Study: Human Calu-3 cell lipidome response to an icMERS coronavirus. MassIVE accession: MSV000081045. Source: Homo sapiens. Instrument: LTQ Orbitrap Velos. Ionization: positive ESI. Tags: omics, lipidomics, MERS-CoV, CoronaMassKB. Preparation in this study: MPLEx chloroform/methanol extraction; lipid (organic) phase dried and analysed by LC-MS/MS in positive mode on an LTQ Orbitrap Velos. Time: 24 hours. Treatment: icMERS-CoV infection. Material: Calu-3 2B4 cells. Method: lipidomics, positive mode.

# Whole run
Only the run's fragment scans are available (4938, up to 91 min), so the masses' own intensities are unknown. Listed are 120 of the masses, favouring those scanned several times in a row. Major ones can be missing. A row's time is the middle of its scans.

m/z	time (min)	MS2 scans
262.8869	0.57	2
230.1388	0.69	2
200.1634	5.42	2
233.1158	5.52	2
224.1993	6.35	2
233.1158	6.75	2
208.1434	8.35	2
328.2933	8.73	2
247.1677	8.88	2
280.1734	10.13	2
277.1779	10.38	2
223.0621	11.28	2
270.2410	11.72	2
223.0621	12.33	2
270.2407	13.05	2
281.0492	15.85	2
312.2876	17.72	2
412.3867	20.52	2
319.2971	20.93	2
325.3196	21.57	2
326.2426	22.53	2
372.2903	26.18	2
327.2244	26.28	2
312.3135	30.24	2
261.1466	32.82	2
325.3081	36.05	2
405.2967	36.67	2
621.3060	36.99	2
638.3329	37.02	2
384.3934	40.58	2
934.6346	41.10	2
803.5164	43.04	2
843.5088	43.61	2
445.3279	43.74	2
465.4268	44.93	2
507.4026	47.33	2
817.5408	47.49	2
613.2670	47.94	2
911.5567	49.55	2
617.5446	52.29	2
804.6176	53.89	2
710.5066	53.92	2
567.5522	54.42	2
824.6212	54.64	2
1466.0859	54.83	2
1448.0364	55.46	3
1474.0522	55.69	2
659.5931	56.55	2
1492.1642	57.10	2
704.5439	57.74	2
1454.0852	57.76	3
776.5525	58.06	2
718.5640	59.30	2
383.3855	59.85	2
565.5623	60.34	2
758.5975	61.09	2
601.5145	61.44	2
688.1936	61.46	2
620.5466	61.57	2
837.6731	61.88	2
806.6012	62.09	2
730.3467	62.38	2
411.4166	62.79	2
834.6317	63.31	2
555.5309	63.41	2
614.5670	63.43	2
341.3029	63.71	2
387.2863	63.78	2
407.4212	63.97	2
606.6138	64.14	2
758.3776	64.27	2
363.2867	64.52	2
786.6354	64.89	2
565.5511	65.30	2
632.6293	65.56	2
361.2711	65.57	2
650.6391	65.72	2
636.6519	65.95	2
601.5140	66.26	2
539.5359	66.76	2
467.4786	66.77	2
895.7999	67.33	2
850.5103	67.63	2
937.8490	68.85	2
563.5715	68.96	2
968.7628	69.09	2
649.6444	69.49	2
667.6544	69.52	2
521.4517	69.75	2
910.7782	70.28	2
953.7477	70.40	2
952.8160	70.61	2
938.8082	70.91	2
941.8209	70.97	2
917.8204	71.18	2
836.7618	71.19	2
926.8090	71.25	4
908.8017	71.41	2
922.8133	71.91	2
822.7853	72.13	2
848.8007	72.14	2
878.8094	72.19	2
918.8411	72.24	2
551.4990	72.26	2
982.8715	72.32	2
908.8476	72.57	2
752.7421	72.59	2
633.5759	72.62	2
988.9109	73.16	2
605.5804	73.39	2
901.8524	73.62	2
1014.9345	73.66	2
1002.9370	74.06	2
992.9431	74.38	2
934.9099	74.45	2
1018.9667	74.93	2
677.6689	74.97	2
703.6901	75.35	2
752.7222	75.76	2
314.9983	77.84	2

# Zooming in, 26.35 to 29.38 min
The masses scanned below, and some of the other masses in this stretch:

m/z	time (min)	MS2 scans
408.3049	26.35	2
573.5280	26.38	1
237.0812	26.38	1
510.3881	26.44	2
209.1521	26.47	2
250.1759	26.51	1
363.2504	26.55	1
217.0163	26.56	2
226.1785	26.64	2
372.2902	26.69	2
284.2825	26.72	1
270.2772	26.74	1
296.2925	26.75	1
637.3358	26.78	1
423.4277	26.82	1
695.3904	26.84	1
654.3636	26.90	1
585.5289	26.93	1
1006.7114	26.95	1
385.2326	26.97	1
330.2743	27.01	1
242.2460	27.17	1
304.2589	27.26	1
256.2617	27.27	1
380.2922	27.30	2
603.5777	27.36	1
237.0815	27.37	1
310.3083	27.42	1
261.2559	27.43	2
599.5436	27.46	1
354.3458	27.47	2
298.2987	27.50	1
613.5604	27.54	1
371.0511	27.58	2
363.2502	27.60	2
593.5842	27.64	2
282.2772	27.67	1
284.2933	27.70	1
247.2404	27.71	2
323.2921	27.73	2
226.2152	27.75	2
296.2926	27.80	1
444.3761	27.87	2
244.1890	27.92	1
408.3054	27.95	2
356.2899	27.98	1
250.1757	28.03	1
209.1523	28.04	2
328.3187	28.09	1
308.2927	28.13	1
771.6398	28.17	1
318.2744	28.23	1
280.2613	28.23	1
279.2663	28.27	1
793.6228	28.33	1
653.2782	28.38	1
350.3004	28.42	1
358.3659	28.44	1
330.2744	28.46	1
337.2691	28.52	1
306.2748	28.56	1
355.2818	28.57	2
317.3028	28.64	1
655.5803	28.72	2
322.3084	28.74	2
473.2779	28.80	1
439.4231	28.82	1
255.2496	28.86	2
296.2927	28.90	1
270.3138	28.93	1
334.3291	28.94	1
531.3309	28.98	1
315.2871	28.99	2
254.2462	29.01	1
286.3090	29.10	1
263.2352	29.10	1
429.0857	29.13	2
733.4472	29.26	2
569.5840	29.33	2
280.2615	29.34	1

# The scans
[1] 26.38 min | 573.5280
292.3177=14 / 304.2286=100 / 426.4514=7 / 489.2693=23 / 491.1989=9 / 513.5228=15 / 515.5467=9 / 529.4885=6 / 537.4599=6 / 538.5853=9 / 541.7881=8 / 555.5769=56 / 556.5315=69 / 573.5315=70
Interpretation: Tentative composition C35H70N2NaO2+. Another ion of the same compound would help confirm this.

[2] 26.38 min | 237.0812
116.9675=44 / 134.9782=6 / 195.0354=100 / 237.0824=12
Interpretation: Likely inorganic or metal-containing ion.

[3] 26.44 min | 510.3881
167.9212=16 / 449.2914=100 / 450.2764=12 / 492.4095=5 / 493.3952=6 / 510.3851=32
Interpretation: Composition C26H57NO6P+; not identified further. A better scan would help confirm this. Much of the strong signal is not assigned to this ion.

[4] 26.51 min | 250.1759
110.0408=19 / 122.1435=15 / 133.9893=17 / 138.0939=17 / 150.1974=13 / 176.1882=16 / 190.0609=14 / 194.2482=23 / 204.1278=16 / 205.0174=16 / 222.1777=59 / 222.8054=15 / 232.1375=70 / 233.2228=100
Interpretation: Composition C13H25NNaO2+; not identified further. Another ion of the same compound would help confirm this. Much of the strong signal is not assigned to this ion.

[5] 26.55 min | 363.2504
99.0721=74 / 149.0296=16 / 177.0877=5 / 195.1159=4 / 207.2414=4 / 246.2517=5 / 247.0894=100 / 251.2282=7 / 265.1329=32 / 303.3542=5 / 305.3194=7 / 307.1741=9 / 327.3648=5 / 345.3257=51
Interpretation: Tentative composition C22H35O4+.

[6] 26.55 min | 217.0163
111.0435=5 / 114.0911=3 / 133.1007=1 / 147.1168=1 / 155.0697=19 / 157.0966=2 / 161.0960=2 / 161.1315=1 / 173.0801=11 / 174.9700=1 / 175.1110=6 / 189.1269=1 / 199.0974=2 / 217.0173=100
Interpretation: Low-mass fragments fit 111.0435 C6H7O2+.

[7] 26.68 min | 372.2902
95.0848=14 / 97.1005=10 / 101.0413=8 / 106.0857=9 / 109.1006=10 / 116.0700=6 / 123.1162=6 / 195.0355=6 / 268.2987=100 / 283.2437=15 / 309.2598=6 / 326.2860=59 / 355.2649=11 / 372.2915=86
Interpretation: Ion C21H42NO2S+, likely [M+H]+ of C21H41NO2S; structure open. Class: Carboxylic acids and derivatives.
Peak assignments: 372.2915: precursor | 355.2649: C21H39O2S+ (loss of NH3) | 326.2860: C20H40NS+ (loss of CH2O2) | 309.2598: C20H37S+ (loss of CH5NO2) | 283.2437: C18H35S+ (loss of C3H7NO2) | 268.2987: C18H38N+ | 123.1162: C9H15+ | 116.0700: C5H10NO2+ | 109.1006: C8H13+ | 106.0857: C4H12NO2+ | 101.0413: C5H9S+ | 97.1005: C7H13+ | 95.0848: C7H11+
Structure candidates for C21H41NO2S [M+H]+, most likely first: CCCCCCCCCCCCCCCCCC1NC(C(=O)O)CS1 (in silico), p=22% | something else, p=78%

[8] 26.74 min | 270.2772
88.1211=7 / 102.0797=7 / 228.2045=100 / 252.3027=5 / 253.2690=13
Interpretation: Composition C17H36NO+; not identified further. A better scan would help confirm this. Much of the strong signal is not assigned to this ion.

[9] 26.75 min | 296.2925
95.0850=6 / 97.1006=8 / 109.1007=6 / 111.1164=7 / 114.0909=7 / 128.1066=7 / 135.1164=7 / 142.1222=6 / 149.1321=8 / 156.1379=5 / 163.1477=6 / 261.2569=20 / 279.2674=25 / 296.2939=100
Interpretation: Tentatively the lipid FA 19:1 amide (C19H37NO, [M+H]+).
Peak assignments: 296.2939: precursor | 279.2674: C19H35O+ (loss of NH3) | 261.2569: C19H33+ (loss of H2O + NH3) | 156.1379: C9H18NO+ | 149.1321: C11H17+ | 142.1222: C8H16NO+ | 135.1164: C10H15+ | 128.1066: C7H14NO+ | 114.0909: C6H12NO+ | 111.1164: C8H15+ | 109.1007: C8H13+ | 97.1006: C7H13+ | 95.0850: C7H11+

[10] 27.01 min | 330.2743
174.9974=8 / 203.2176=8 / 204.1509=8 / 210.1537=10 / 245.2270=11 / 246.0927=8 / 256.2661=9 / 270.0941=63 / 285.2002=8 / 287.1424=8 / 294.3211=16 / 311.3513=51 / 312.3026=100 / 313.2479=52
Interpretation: Composition C20H37NNaO+; not identified further. Another ion of the same compound would help confirm this.

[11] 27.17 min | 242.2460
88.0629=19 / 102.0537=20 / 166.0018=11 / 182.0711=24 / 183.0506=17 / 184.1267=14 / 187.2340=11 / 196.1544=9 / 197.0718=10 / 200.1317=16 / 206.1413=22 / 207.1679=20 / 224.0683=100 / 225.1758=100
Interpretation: Composition C15H32NO+; not identified further. A better scan would help confirm this. Much of the strong signal is not assigned to this ion.

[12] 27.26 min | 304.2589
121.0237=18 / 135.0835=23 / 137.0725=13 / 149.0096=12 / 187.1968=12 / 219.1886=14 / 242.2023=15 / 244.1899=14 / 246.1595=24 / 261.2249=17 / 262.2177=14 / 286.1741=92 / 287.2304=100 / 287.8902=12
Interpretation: Composition C18H35NNaO+; not identified further. Another ion of the same compound would help confirm this.

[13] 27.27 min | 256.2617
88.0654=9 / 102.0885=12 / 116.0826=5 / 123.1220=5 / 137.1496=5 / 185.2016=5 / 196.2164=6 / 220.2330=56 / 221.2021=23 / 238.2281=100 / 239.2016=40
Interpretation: Tentative composition C16H34NO+.

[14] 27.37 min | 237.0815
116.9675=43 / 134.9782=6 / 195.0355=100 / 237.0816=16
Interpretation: Likely inorganic or metal-containing ion.

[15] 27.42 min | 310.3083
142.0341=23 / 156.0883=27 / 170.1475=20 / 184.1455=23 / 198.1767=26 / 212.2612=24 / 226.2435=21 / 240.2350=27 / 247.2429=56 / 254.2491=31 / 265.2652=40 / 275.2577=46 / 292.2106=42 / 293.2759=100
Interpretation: Composition C20H40NO+; not identified further. A better scan would help confirm this. Much of the strong signal is not assigned to this ion.

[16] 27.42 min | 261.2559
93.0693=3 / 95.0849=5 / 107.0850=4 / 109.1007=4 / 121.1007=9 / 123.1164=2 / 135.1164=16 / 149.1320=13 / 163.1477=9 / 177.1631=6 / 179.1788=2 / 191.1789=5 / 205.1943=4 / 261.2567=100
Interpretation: Composition C19H33+; not identified further. Class: Unsaturated hydrocarbons.
Peak assignments: 261.2567: precursor | 205.1943: C15H25+ (loss of C4H8) | 191.1789: C14H23+ (loss of C5H10) | 179.1788: C13H23+ (loss of C6H10) | 177.1631: C13H21+ (loss of C6H12) | 163.1477: C12H19+ (loss of C7H14) | 149.1320: C11H17+ | 135.1164: C10H15+ | 123.1164: C9H15+ | 121.1007: C9H13+ | 109.1007: C8H13+ | 107.0850: C8H11+ | 95.0849: C7H11+ | 93.0693: C7H9+

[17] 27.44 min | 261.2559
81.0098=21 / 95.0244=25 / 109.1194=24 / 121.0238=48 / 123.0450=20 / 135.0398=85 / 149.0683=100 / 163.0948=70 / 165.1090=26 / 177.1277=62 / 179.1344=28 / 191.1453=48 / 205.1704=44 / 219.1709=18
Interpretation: Composition C19H33+; not identified further. A better scan would help confirm this. Much of the strong signal is not assigned to this ion.

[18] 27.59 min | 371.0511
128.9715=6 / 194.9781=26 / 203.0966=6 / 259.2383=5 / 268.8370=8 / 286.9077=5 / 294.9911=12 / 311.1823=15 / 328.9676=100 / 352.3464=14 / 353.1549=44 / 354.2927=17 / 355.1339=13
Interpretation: Likely metal adduct ion. A better scan would help confirm this.

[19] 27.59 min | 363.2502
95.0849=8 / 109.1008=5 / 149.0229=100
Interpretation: Ion C22H35O4+, likely [M+H]+ of C22H34O4; structure open. Class: Benzene and substituted derivatives.
Peak assignments: 149.0229: C8H5O3+ | 109.1008: C8H13+ | 95.0849: C7H11+
Structure candidates for C22H34O4 [M+H]+, most likely first: Diheptyl phthalate, CCCCCCCOC(=O)c1ccccc1C(=O)OCCCCCCC, p=9% | 2-tetradecoxycarbonylbenzoic acid, CCCCCCCCCCCCCCOC(=O)c1ccccc1C(=O)O, p=5% | Diisoheptyl phthalate, CC(C)CCCCOC(=O)c1ccccc1C(=O)OCCCCC(C)C, p=4% | something else, p=82%

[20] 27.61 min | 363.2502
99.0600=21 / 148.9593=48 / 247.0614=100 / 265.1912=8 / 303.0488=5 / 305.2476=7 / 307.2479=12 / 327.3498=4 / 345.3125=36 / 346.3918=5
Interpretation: Composition C22H35O4+; not identified further. A better scan would help confirm this. Much of the strong signal is not assigned to this ion.

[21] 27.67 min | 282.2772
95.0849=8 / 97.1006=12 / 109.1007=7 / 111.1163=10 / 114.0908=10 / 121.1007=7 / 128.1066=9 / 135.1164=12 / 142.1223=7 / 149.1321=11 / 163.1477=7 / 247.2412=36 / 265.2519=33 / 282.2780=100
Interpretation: Tentatively the lipid FA 18:1 amide (C18H35NO, [M+H]+).
Peak assignments: 282.2780: precursor | 265.2519: C18H33O+ (loss of NH3) | 247.2412: C18H31+ (loss of H2O + NH3) | 149.1321: C11H17+ | 142.1223: C8H16NO+ | 135.1164: C10H15+ | 128.1066: C7H14NO+ | 121.1007: C9H13+ | 114.0908: C6H12NO+ | 111.1163: C8H15+ | 109.1007: C8H13+ | 97.1006: C7H13+ | 95.0849: C7H11+

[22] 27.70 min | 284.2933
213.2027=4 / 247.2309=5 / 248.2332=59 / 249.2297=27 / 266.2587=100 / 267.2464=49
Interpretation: Tentative composition C18H38NO+. A better scan would help confirm this. Much of the strong signal is not assigned to this ion.

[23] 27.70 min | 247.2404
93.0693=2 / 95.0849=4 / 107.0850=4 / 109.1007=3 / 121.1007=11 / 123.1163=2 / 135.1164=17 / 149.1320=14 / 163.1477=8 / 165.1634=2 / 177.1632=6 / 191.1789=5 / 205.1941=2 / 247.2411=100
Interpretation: Composition C18H31+; not identified further. Possibly formed in the source.
Peak assignments: 247.2411: precursor | 205.1941: C15H25+ (loss of C3H6) | 191.1789: C14H23+ (loss of C4H8) | 177.1632: C13H21+ (loss of C5H10) | 165.1634: C12H21+ (loss of C6H10) | 163.1477: C12H19+ (loss of C6H12) | 149.1320: C11H17+ (loss of C7H14) | 135.1164: C10H15+ | 123.1163: C9H15+ | 121.1007: C9H13+ | 109.1007: C8H13+ | 107.0850: C8H11+ | 95.0849: C7H11+ | 93.0693: C7H9+

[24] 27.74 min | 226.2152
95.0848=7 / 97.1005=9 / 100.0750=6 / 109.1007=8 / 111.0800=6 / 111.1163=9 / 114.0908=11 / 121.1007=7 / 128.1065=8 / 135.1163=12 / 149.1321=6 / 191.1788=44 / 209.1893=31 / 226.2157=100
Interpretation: Composition C14H28NO+; not identified further. Class: Fatty Acyls.
Peak assignments: 226.2157: precursor | 209.1893: C14H25O+ (loss of NH3) | 191.1788: C14H23+ (loss of H2O + NH3) | 149.1321: C11H17+ | 128.1065: C7H14NO+ (loss of C7H14) | 121.1007: C9H13+ | 114.0908: C6H12NO+ | 111.1163: C8H15+ | 111.0800: C7H11O+ | 109.1007: C8H13+ | 100.0750: C5H10NO+ | 97.1005: C7H13+ | 95.0848: C7H11+

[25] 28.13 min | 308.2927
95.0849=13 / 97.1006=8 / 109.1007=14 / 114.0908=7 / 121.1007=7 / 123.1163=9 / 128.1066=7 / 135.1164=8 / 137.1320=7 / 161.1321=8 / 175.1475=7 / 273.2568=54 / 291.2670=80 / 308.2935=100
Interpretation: Composition C20H38NO+; not identified further.
Peak assignments: 308.2935: precursor | 291.2670: C20H35O+ (loss of NH3) | 273.2568: C20H33+ (loss of H2O + NH3) | 161.1321: C12H17+ | 137.1320: C10H17+ | 135.1164: C10H15+ | 128.1066: C7H14NO+ | 123.1163: C9H15+ | 121.1007: C9H13+ | 114.0908: C6H12NO+ | 109.1007: C8H13+ | 97.1006: C7H13+ | 95.0849: C7H11+

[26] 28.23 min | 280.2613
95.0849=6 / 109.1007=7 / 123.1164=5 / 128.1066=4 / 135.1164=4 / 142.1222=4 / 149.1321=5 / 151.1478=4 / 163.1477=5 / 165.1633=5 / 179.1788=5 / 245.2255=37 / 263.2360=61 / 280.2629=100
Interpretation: Composition C18H34NO+; not identified further. Class: Fatty Acyls.
Peak assignments: 280.2629: precursor | 263.2360: C18H31O+ (loss of NH3) | 245.2255: C18H29+ (loss of H2O + NH3) | 179.1788: C13H23+ | 165.1633: C12H21+ | 163.1477: C12H19+ | 151.1478: C11H19+ | 149.1321: C11H17+ | 142.1222: C8H16NO+ | 135.1164: C10H15+ | 128.1066: C7H14NO+ | 123.1164: C9H15+ | 109.1007: C8H13+ | 95.0849: C7H11+

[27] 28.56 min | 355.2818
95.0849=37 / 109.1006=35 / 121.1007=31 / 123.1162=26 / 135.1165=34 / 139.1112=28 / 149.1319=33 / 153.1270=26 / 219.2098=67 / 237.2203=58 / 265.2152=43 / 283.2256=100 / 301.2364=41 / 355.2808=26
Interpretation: Composition C21H39O4+; not identified further.
Peak assignments: 355.2808: precursor | 301.2364: C17H33O4+ (loss of C4H6) | 283.2256: C17H31O3+ (loss of C4H8O) | 265.2152: C17H29O2+ (loss of C4H10O2) | 237.2203: C16H29O+ | 219.2098: C16H27+ | 153.1270: C10H17O+ | 149.1319: C11H17+ | 139.1112: C9H15O+ | 135.1165: C10H15+ | 123.1162: C9H15+ | 121.1007: C9H13+ | 109.1006: C8H13+ | 95.0849: C7H11+
Structure candidates for C21H38O4 [M+H]+, most likely first: 1,6-dioxacyclotricosane-7,23-dione, O=C1CCCCCCCCCCCCCCCC(=O)OCCCCO1, p=25% | something else, p=75%

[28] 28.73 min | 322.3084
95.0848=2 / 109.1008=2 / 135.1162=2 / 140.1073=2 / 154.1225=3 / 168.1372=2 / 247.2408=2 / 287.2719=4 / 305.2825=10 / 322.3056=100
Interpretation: Composition C21H40NO+; not identified further.
Peak assignments: 322.3056: precursor | 305.2825: C21H37O+ (loss of NH3) | 287.2719: C21H35+ (loss of H2O + NH3) | 247.2408: C18H31+ (loss of C3H9NO) | 168.1372: C10H18NO+ | 154.1225: C9H16NO+ | 140.1073: C8H14NO+ | 135.1162: C10H15+ | 109.1008: C8H13+ | 95.0848: C7H11+

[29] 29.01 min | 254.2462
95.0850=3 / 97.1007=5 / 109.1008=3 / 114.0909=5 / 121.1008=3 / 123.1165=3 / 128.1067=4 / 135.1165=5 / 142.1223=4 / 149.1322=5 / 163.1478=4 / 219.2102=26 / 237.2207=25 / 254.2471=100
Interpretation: Ion C16H32NO+, likely [M+H]+ of C16H31NO; structure open. Class: Fatty Acyls.
Peak assignments: 254.2471: precursor | 237.2207: C16H29O+ (loss of NH3) | 219.2102: C16H27+ (loss of H2O + NH3) | 142.1223: C8H16NO+ | 135.1165: C10H15+ | 128.1067: C7H14NO+ | 123.1165: C9H15+ | 121.1008: C9H13+ | 114.0909: C6H12NO+ | 109.1008: C8H13+ | 97.1007: C7H13+ | 95.0850: C7H11+

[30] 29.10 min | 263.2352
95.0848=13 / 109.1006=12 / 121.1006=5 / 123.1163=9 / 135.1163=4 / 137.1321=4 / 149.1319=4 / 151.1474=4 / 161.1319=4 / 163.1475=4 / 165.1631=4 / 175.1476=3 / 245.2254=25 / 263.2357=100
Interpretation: Composition C18H31O+; not identified further. Class: Fatty Acyls.
Peak assignments: 263.2357: precursor | 245.2254: C18H29+ (loss of H2O) | 175.1476: C13H19+ (loss of C5H12O) | 165.1631: C12H21+ (loss of C6H10O) | 163.1475: C12H19+ | 161.1319: C12H17+ | 151.1474: C11H19+ | 149.1319: C11H17+ | 137.1321: C10H17+ | 135.1163: C10H15+ | 123.1163: C9H15+ | 121.1006: C9H13+ | 109.1006: C8H13+ | 95.0848: C7H11+

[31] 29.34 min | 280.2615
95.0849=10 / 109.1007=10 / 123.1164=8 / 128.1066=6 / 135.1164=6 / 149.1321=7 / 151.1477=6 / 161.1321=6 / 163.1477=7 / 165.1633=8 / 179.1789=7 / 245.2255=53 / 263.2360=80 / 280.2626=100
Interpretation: Composition C18H34NO+; not identified further. Class: Fatty Acyls.
Peak assignments: 280.2626: precursor | 263.2360: C18H31O+ (loss of NH3) | 245.2255: C18H29+ (loss of H2O + NH3) | 179.1789: C13H23+ | 165.1633: C12H21+ | 163.1477: C12H19+ | 151.1477: C11H19+ | 149.1321: C11H17+ | 135.1164: C10H15+ | 128.1066: C7H14NO+ | 123.1164: C9H15+ | 109.1007: C8H13+ | 95.0849: C7H11+

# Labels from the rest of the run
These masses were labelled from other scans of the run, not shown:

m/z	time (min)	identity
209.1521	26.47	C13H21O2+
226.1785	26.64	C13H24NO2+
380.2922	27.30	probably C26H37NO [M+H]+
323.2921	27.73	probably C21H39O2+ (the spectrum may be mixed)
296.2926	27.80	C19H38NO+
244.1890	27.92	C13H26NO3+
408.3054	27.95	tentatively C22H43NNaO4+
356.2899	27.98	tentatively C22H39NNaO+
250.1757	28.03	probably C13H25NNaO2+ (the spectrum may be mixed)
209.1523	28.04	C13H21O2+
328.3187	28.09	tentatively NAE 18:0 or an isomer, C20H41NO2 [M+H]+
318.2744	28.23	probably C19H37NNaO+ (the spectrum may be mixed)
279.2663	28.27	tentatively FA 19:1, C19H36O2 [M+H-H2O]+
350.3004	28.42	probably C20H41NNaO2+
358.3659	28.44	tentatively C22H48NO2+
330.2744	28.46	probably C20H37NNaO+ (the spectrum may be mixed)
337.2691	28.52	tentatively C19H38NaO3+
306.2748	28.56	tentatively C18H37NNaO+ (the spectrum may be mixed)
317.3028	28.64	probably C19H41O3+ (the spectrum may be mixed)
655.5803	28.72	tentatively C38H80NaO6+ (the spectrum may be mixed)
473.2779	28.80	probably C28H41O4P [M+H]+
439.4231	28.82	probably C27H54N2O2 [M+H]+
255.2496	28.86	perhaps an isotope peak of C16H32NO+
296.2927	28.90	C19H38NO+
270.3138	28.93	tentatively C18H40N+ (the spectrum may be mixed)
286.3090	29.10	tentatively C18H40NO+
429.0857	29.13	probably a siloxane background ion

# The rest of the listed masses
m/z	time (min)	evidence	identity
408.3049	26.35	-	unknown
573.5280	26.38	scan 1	tentatively C35H70N2NaO2+
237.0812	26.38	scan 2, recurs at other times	probably an inorganic or metal-containing ion (perhaps background, or a peak's tail)
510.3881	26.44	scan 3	probably C26H57NO6P+ (the spectrum may be mixed)
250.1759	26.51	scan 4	probably C13H25NNaO2+ (the spectrum may be mixed)
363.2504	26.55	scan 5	tentatively C22H35O4+
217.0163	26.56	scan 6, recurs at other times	unknown (perhaps background, or a peak's tail)
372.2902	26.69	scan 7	probably C21H41NO2S [M+H]+
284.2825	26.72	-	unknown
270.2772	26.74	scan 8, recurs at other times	probably C17H36NO+ (the spectrum may be mixed) (perhaps background, or a peak's tail)
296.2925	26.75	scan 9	tentatively FA 19:1 amide, C19H37NO [M+H]+, usually a lab contaminant
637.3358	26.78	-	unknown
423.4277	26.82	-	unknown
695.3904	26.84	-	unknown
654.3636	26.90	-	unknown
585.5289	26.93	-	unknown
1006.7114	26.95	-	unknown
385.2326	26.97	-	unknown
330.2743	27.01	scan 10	probably C20H37NNaO+
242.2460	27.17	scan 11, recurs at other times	probably C15H32NO+ (the spectrum may be mixed) (perhaps background, or a peak's tail)
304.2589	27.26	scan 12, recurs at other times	probably C18H35NNaO+ (perhaps background, or a peak's tail)
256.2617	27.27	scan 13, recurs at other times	tentatively C16H34NO+ (perhaps background, or a peak's tail)
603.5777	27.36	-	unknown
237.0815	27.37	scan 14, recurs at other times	probably an inorganic or metal-containing ion (perhaps background, or a peak's tail)
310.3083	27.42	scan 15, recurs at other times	probably C20H40NO+ (the spectrum may be mixed) (perhaps background, or a peak's tail)
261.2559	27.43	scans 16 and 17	C19H33+
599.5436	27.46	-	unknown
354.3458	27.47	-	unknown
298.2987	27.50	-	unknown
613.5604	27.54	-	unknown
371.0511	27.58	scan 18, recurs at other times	probably a metal adduct ion (perhaps background, or a peak's tail)
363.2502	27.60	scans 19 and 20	probably C22H34O4 [M+H]+
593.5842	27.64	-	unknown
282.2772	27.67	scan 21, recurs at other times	tentatively FA 18:1 amide, C18H35NO [M+H]+, usually a lab contaminant (perhaps background, or a peak's tail)
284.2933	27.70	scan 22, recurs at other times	tentatively C18H38NO+ (the spectrum may be mixed) (perhaps background, or a peak's tail)
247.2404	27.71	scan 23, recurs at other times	C18H31+ (perhaps background, or a peak's tail)
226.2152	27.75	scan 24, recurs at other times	C14H28NO+ (perhaps background, or a peak's tail)
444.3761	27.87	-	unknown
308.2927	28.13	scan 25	C20H38NO+
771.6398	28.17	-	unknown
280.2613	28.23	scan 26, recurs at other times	C18H34NO+ (perhaps background, or a peak's tail)
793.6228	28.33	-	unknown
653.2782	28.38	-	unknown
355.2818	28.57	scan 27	C21H39O4+
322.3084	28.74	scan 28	C21H40NO+
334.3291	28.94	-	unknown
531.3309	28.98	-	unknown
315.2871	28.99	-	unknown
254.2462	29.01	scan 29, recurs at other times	probably C16H31NO [M+H]+ (perhaps background, or a peak's tail)
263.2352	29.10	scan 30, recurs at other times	C18H31O+ (perhaps background, or a peak's tail)
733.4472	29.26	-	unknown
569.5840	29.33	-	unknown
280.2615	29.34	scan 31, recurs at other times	C18H34NO+ (perhaps background, or a peak's tail)